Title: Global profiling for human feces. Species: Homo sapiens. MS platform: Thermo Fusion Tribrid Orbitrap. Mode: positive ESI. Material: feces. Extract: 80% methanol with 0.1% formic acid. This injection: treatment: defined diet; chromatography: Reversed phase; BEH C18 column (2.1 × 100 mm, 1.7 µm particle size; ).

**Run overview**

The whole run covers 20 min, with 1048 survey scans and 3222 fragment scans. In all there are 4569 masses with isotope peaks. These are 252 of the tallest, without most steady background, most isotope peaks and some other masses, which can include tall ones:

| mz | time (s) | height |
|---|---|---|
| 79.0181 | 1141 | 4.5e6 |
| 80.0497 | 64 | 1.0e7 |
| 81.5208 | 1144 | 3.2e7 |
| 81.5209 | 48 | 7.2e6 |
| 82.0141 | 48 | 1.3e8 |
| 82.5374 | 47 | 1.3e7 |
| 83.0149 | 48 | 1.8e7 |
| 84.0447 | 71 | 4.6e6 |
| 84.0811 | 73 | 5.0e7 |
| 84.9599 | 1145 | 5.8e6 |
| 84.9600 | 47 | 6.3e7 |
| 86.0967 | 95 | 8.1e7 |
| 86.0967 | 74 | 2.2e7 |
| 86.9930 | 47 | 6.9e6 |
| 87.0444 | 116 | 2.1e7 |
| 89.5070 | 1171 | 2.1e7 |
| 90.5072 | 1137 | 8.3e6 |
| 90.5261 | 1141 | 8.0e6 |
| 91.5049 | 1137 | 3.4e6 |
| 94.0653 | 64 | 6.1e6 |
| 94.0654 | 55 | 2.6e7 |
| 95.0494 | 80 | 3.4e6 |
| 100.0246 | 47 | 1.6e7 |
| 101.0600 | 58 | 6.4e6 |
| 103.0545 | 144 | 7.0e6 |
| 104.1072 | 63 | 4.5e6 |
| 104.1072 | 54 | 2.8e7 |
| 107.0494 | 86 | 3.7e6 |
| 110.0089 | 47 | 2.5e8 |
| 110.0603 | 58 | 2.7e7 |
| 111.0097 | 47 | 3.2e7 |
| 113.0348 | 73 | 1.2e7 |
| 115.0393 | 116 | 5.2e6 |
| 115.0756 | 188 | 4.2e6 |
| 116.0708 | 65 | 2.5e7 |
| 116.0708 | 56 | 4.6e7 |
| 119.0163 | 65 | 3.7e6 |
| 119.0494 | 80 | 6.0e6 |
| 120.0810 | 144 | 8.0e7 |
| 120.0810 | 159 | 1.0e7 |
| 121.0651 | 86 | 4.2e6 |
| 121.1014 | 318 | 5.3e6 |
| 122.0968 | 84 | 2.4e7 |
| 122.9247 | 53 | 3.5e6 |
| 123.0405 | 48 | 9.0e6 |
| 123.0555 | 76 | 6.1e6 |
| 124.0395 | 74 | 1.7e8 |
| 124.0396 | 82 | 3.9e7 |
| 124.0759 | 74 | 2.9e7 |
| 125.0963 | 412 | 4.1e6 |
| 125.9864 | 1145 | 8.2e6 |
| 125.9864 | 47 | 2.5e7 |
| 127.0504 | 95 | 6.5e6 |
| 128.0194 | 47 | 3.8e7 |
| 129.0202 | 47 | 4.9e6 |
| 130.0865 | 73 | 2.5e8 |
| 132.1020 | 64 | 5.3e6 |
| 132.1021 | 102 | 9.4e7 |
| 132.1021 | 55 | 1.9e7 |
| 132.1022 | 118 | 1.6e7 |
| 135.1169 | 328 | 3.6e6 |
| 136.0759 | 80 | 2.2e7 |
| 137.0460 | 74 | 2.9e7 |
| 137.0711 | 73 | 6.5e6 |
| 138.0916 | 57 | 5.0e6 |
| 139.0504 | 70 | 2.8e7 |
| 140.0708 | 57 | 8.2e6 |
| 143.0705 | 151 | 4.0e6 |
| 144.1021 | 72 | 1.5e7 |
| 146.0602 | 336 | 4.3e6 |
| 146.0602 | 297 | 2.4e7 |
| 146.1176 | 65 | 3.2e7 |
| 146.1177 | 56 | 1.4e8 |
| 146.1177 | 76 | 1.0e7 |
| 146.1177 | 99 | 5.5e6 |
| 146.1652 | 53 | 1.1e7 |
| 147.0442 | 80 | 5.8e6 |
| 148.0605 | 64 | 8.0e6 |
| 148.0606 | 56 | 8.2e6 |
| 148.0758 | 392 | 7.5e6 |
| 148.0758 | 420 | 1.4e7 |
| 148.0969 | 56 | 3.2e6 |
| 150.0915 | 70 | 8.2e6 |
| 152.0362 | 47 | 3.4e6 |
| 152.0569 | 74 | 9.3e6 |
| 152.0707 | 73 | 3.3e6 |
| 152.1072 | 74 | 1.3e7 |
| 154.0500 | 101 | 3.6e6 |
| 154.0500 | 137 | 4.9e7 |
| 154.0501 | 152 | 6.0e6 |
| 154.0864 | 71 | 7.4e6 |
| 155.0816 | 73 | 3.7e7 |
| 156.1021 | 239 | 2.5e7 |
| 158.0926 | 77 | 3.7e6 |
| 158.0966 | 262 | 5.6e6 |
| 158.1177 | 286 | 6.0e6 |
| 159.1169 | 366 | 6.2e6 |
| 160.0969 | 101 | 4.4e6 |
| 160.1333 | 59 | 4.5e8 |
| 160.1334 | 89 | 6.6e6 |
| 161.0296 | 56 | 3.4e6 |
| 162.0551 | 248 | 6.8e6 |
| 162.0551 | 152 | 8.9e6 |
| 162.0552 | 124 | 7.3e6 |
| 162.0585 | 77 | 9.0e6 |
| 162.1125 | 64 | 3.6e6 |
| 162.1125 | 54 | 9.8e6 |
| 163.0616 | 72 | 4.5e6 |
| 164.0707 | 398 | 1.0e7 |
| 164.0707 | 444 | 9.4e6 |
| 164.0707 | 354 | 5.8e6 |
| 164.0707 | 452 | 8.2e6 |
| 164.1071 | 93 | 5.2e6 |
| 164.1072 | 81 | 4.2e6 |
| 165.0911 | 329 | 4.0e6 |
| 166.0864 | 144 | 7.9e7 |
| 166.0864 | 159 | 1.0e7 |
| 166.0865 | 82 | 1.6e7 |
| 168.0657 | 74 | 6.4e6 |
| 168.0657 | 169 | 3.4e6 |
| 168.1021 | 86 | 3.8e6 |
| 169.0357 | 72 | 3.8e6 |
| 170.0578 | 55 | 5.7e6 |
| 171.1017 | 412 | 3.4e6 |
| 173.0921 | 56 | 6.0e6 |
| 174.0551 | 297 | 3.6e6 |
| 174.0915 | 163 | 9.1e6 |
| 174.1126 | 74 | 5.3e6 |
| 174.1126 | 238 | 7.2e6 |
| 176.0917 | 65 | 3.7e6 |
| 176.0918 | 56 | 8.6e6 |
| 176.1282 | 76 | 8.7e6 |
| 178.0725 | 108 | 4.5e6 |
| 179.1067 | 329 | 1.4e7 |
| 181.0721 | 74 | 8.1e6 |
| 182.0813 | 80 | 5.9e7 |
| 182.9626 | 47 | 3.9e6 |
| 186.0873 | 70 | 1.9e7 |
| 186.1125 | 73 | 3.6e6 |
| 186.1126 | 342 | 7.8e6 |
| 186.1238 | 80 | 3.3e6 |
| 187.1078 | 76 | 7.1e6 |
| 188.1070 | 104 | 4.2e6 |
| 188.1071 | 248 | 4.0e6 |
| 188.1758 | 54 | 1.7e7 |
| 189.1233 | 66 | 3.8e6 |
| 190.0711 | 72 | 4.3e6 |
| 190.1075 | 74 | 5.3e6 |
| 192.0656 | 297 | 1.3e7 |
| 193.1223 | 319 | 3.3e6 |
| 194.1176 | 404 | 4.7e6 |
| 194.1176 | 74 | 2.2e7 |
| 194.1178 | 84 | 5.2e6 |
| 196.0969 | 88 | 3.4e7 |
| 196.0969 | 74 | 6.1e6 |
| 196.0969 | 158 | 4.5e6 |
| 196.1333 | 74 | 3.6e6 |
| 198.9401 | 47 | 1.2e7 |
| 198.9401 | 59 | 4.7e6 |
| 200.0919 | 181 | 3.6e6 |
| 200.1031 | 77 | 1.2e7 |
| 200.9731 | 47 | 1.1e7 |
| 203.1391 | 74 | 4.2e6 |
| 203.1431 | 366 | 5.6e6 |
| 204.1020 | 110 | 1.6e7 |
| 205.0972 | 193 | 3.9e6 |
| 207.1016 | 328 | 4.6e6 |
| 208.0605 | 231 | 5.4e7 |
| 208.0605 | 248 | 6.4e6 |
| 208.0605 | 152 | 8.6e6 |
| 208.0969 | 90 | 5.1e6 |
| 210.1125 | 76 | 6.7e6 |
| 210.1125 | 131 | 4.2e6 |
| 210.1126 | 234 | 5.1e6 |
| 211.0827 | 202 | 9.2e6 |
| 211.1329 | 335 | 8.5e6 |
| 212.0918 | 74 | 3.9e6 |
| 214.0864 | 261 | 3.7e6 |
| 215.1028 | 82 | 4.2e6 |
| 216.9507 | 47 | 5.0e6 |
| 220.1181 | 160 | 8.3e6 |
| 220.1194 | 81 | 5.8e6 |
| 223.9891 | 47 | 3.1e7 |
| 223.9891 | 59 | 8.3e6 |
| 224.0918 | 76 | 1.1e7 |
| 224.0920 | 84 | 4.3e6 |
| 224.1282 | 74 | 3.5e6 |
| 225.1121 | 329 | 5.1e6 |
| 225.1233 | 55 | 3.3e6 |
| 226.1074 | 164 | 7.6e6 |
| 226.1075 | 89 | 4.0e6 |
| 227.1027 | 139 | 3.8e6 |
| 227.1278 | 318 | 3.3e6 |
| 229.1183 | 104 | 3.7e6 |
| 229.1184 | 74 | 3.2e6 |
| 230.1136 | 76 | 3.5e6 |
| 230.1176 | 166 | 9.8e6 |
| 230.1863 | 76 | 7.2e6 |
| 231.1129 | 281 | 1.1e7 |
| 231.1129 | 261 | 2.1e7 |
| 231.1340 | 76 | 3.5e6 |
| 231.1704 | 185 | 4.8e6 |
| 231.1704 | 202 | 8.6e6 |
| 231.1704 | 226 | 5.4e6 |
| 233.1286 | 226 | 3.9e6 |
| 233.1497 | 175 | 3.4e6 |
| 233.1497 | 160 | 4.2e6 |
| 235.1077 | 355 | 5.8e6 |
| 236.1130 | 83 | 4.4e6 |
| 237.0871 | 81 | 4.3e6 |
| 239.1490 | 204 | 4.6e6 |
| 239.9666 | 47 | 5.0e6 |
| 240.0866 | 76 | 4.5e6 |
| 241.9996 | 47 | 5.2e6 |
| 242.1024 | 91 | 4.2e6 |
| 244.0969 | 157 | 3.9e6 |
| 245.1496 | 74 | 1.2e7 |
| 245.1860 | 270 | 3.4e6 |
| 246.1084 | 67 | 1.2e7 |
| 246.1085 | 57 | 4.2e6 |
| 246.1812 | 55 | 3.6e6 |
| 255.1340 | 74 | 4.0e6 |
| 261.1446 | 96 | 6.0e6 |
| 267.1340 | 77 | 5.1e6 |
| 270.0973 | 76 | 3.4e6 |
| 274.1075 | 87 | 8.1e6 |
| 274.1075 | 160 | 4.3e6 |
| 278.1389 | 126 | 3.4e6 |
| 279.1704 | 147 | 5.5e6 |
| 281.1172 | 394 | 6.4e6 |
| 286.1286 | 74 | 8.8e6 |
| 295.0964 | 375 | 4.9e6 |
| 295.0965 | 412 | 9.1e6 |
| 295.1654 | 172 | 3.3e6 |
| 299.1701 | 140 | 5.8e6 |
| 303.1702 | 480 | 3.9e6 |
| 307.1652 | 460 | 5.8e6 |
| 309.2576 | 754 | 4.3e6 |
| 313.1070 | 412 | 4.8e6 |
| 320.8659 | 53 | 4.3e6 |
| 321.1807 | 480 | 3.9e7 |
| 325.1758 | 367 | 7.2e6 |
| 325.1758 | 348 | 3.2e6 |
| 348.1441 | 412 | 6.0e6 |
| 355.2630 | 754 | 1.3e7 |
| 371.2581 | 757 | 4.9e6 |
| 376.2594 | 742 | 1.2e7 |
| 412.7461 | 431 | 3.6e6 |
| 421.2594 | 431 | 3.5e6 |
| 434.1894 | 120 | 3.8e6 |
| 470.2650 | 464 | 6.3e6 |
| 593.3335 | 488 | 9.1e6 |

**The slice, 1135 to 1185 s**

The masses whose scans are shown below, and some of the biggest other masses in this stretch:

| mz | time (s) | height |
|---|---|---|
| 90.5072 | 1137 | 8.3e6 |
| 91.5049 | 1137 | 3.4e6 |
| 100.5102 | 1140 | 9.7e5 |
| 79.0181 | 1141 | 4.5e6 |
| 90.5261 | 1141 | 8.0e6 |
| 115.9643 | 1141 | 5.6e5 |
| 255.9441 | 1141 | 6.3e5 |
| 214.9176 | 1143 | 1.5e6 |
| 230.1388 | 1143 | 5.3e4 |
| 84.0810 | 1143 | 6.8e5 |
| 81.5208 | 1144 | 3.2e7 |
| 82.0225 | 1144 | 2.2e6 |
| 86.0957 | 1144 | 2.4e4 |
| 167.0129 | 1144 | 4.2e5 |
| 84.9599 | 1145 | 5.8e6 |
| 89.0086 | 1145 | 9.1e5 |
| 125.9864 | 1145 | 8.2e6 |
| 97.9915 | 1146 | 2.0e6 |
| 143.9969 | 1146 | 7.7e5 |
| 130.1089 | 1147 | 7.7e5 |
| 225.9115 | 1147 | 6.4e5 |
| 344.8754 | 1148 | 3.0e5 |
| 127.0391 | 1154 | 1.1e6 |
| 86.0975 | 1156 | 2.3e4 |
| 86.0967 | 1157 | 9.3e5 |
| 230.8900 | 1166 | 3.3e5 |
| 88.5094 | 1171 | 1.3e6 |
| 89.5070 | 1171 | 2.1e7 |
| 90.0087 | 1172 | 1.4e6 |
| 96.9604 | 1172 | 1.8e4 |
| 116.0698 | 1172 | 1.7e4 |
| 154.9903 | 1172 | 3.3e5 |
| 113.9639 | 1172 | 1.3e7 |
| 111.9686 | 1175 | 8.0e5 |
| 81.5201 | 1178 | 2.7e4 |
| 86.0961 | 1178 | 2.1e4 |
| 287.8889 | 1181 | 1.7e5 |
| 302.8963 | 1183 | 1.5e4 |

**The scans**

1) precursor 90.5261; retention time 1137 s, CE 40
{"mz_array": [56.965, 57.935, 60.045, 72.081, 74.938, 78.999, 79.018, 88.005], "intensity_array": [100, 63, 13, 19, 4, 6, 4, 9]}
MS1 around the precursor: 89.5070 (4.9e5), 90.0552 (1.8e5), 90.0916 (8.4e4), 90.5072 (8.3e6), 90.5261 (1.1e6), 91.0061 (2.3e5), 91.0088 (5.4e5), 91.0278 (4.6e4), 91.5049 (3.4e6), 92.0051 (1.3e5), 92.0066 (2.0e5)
No confident match or formula. The spectrum may be mixed.

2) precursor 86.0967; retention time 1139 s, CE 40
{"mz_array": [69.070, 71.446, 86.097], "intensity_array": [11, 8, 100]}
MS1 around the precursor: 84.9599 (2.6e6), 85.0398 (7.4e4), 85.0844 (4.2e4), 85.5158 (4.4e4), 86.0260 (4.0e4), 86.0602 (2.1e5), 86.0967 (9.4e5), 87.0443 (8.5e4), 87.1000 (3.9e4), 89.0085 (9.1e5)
Ion formula C5H12N+; adduct and structure open. A better scan would help confirm this. (p = 0.98).
Assigned peaks: 86.097 precursor | 69.070 C5H9+ (loss of NH3)

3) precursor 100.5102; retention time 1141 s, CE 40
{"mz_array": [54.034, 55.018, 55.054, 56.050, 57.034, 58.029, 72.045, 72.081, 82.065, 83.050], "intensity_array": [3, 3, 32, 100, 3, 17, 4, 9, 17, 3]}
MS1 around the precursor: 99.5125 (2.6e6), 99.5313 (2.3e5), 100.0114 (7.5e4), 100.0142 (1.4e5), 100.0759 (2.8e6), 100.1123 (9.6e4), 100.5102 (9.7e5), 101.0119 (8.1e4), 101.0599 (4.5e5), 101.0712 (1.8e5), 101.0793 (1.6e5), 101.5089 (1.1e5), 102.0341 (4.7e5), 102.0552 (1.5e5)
Not annotated. The spectrum may be mixed.

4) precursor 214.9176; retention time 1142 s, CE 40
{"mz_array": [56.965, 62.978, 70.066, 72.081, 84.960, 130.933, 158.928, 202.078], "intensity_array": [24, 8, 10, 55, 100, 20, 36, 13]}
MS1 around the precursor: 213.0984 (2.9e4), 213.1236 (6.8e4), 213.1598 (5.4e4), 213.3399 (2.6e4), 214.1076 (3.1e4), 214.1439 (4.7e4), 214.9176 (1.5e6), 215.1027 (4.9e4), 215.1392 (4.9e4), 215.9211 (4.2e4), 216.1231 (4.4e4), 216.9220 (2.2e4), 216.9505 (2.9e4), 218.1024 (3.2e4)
Reads as inorganic or metal-containing ion. (p = 0.80)

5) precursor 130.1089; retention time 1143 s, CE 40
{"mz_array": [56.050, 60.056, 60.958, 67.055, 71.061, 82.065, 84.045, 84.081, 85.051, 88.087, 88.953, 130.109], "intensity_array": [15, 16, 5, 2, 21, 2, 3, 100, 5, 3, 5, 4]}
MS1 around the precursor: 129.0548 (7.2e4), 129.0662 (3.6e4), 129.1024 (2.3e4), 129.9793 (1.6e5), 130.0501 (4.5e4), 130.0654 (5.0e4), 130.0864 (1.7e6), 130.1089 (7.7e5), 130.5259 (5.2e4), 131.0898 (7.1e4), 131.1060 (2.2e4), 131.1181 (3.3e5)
C4H12N5+; most likely C4H11N5 as [M+H]+. No structure assigned. Some main peaks are unassigned, so the spectrum may be mixed. The spectrum may be mixed.

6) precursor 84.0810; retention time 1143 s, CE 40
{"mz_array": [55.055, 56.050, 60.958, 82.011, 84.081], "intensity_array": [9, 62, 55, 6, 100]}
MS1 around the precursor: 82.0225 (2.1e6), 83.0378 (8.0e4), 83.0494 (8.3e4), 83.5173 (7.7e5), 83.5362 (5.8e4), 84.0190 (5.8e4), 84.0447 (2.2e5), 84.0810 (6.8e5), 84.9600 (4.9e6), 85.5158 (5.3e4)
C5H10N+; most likely C5H9N as [M+H]+. No structure assigned. (p = 0.77).
Assigned peaks: 84.081 precursor | 56.050 C3H6N+ (loss of C2H4) | 55.055 C4H7+ (loss of CH3N)
Possible structures for C5H9N [M+H]+ (probability): Pentanenitrile, CCCCC#N 0.19 | 2-methyl-1-azabicyclo[1.1.1]pentane, CC1C2CN1C2 0.14 | 2-Methylbutyronitrile, CCC(C)C#N 0.09 | not listed 0.58

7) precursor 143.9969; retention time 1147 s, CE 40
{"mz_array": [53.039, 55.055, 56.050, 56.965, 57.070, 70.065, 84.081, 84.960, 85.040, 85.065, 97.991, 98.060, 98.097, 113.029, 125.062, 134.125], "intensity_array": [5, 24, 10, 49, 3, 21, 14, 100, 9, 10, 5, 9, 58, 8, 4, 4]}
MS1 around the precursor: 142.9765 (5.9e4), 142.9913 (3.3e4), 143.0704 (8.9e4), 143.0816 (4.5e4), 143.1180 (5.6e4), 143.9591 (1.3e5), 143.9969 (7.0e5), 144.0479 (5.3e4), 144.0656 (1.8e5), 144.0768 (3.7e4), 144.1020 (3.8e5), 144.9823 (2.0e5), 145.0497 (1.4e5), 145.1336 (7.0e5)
Unassigned. The spectrum may be mixed.

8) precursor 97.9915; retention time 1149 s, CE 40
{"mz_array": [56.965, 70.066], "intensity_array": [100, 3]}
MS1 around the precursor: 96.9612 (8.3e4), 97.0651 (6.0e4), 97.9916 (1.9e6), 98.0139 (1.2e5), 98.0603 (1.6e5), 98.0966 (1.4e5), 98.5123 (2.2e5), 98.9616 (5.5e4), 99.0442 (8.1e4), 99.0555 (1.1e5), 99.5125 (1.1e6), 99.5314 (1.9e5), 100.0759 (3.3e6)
Reads as inorganic or metal-containing ion. A better scan would help confirm this. (p = 0.78)

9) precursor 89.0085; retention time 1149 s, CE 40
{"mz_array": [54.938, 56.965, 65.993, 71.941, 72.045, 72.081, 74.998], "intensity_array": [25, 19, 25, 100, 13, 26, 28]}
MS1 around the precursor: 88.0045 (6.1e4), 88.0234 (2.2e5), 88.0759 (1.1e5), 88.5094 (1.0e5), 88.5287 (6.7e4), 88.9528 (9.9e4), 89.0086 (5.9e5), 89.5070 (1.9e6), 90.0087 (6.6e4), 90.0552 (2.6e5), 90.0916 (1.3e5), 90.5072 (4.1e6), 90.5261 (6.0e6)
Reads as inorganic or metal-containing ion. A better scan would help confirm this. (p = 0.72) The spectrum may be mixed.

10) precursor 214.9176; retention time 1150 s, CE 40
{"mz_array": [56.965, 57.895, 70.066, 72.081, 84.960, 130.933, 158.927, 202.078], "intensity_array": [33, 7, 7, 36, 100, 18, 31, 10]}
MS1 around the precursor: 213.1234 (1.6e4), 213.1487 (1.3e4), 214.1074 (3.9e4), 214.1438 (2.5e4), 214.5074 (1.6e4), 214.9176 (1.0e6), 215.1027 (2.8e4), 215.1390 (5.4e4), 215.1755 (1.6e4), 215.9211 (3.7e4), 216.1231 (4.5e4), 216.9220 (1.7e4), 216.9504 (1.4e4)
Reads as inorganic or metal-containing ion. (p = 0.80)

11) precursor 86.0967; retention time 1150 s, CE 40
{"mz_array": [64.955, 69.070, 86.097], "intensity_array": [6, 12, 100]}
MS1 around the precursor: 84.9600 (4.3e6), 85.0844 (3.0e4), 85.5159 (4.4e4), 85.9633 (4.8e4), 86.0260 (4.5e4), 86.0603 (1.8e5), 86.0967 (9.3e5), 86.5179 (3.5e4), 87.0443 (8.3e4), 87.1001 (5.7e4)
Ion formula C5H12N+; adduct and structure open. A better scan would help confirm this. (p = 0.98).
Assigned peaks: 86.097 precursor | 69.070 C5H9+ (loss of NH3)

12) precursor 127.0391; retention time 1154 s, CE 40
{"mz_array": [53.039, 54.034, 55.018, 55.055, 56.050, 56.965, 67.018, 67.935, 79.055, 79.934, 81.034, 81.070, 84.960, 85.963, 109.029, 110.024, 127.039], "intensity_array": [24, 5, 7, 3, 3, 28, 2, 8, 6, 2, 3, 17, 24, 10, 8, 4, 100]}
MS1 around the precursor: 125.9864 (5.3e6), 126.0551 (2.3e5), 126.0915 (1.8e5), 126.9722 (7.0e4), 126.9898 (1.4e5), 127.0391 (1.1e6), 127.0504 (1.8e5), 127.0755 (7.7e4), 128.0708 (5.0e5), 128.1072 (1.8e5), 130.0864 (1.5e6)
Tentative composition C6H7O3+.

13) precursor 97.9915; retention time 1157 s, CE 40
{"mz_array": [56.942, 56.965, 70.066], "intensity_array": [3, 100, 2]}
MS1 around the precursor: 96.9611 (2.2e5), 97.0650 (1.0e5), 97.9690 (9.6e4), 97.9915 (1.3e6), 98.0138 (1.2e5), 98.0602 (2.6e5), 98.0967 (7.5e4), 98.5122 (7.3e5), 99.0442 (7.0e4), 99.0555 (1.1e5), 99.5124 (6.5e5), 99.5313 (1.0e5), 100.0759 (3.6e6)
Reads as inorganic or metal-containing ion. A better scan would help confirm this. (p = 0.78)

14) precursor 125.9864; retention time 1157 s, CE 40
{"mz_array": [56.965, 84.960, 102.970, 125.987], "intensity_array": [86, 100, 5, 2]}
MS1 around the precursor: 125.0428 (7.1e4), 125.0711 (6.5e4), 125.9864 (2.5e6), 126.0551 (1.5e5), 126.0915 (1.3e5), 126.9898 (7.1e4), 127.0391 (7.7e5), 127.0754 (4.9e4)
Likely calcium adduct ion: CaC3H4NO2+. (p = 0.60)

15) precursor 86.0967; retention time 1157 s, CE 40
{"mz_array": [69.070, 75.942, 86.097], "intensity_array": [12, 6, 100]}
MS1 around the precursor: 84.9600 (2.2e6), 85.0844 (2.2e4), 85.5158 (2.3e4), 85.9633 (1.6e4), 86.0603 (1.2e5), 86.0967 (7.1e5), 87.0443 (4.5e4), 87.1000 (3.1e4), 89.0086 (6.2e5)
Ion formula C5H12N+; adduct and structure open. A better scan would help confirm this. (p = 0.98).
Assigned peaks: 86.097 precursor | 69.070 C5H9+ (loss of NH3)

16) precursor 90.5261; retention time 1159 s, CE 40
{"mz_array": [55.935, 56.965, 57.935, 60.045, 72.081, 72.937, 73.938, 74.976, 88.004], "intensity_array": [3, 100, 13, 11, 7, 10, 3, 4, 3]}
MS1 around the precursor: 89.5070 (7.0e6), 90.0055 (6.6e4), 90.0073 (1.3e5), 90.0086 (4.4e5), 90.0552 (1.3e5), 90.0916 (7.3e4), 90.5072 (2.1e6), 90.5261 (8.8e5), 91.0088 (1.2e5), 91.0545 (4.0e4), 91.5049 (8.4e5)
Unknown. The spectrum may be mixed.

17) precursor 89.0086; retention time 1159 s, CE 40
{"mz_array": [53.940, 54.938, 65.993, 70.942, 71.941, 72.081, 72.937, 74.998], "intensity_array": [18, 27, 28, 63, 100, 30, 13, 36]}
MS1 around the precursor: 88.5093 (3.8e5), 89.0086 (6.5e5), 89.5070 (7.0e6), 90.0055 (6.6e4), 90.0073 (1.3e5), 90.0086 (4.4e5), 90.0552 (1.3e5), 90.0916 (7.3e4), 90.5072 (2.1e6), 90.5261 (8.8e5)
Reads as inorganic or metal-containing ion. (p = 0.80) The spectrum may be mixed.

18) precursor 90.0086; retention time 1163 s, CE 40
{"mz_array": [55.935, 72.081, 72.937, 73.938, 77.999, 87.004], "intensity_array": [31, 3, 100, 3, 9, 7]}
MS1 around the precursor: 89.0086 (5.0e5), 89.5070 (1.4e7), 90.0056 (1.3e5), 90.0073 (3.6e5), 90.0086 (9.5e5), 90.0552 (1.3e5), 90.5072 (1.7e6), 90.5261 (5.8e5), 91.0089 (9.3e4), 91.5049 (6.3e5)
Reads as inorganic or metal-containing ion. (p = 0.65) The spectrum may be mixed.

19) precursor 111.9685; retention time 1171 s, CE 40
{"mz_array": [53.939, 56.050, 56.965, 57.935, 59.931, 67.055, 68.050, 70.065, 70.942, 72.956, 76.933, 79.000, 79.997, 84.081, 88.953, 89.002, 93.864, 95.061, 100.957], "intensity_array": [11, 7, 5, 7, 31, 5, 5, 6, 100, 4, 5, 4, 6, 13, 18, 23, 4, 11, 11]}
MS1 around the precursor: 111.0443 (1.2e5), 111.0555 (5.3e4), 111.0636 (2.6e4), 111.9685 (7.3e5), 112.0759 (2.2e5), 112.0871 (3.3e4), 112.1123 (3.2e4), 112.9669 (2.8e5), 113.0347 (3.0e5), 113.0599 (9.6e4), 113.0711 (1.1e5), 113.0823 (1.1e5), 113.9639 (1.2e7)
Reads as inorganic or metal-containing ion. (p = 0.80)

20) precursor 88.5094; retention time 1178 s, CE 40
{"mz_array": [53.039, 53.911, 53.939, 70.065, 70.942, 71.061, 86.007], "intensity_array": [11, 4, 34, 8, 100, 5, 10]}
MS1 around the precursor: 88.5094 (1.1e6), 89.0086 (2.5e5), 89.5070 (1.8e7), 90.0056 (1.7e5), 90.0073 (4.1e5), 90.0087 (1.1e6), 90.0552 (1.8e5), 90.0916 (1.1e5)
No confident match or formula.

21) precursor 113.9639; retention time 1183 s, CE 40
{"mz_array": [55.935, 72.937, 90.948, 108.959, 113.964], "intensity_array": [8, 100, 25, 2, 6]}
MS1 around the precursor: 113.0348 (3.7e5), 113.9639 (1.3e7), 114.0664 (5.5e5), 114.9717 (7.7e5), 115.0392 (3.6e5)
Reads as inorganic or metal-containing ion. (p = 0.80)

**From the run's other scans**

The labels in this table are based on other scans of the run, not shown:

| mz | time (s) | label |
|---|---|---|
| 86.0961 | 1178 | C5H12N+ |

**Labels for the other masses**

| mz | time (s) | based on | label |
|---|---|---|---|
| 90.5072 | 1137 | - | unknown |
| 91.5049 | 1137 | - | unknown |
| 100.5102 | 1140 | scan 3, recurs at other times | unknown (perhaps background, or a peak's tail) |
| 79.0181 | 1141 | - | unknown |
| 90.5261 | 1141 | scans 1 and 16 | unknown |
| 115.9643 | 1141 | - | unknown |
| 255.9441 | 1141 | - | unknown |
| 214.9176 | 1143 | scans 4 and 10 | probably an inorganic or metal-containing ion |
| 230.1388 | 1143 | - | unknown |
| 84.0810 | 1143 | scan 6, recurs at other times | probably C5H9N [M+H]+ (perhaps background, or a peak's tail) |
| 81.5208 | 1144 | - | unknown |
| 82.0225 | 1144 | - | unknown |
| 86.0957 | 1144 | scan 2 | probably C5H12N+ |
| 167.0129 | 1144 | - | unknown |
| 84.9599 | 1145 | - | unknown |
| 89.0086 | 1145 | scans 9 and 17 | probably an inorganic or metal-containing ion |
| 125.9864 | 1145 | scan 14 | probably a calcium adduct ion |
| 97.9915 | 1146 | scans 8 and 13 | probably an inorganic or metal-containing ion |
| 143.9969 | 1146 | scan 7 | unknown |
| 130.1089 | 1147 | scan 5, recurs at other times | probably C4H11N5 [M+H]+ (the spectrum may be mixed) (perhaps background, or a peak's tail) |
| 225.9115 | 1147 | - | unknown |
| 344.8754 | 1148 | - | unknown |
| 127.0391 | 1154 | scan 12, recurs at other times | tentatively C6H7O3+ (perhaps background, or a peak's tail) |
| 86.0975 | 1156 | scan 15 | probably C5H12N+ |
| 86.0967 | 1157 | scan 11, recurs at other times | probably C5H12N+ (perhaps background, or a peak's tail) |
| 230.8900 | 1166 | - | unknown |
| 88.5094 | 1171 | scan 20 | unknown |
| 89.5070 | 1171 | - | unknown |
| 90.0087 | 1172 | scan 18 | probably an inorganic or metal-containing ion |
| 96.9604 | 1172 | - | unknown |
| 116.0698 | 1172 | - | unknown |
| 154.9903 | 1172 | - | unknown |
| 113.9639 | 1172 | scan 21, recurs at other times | probably an inorganic or metal-containing ion (perhaps background, or a peak's tail) |
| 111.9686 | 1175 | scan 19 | probably an inorganic or metal-containing ion |
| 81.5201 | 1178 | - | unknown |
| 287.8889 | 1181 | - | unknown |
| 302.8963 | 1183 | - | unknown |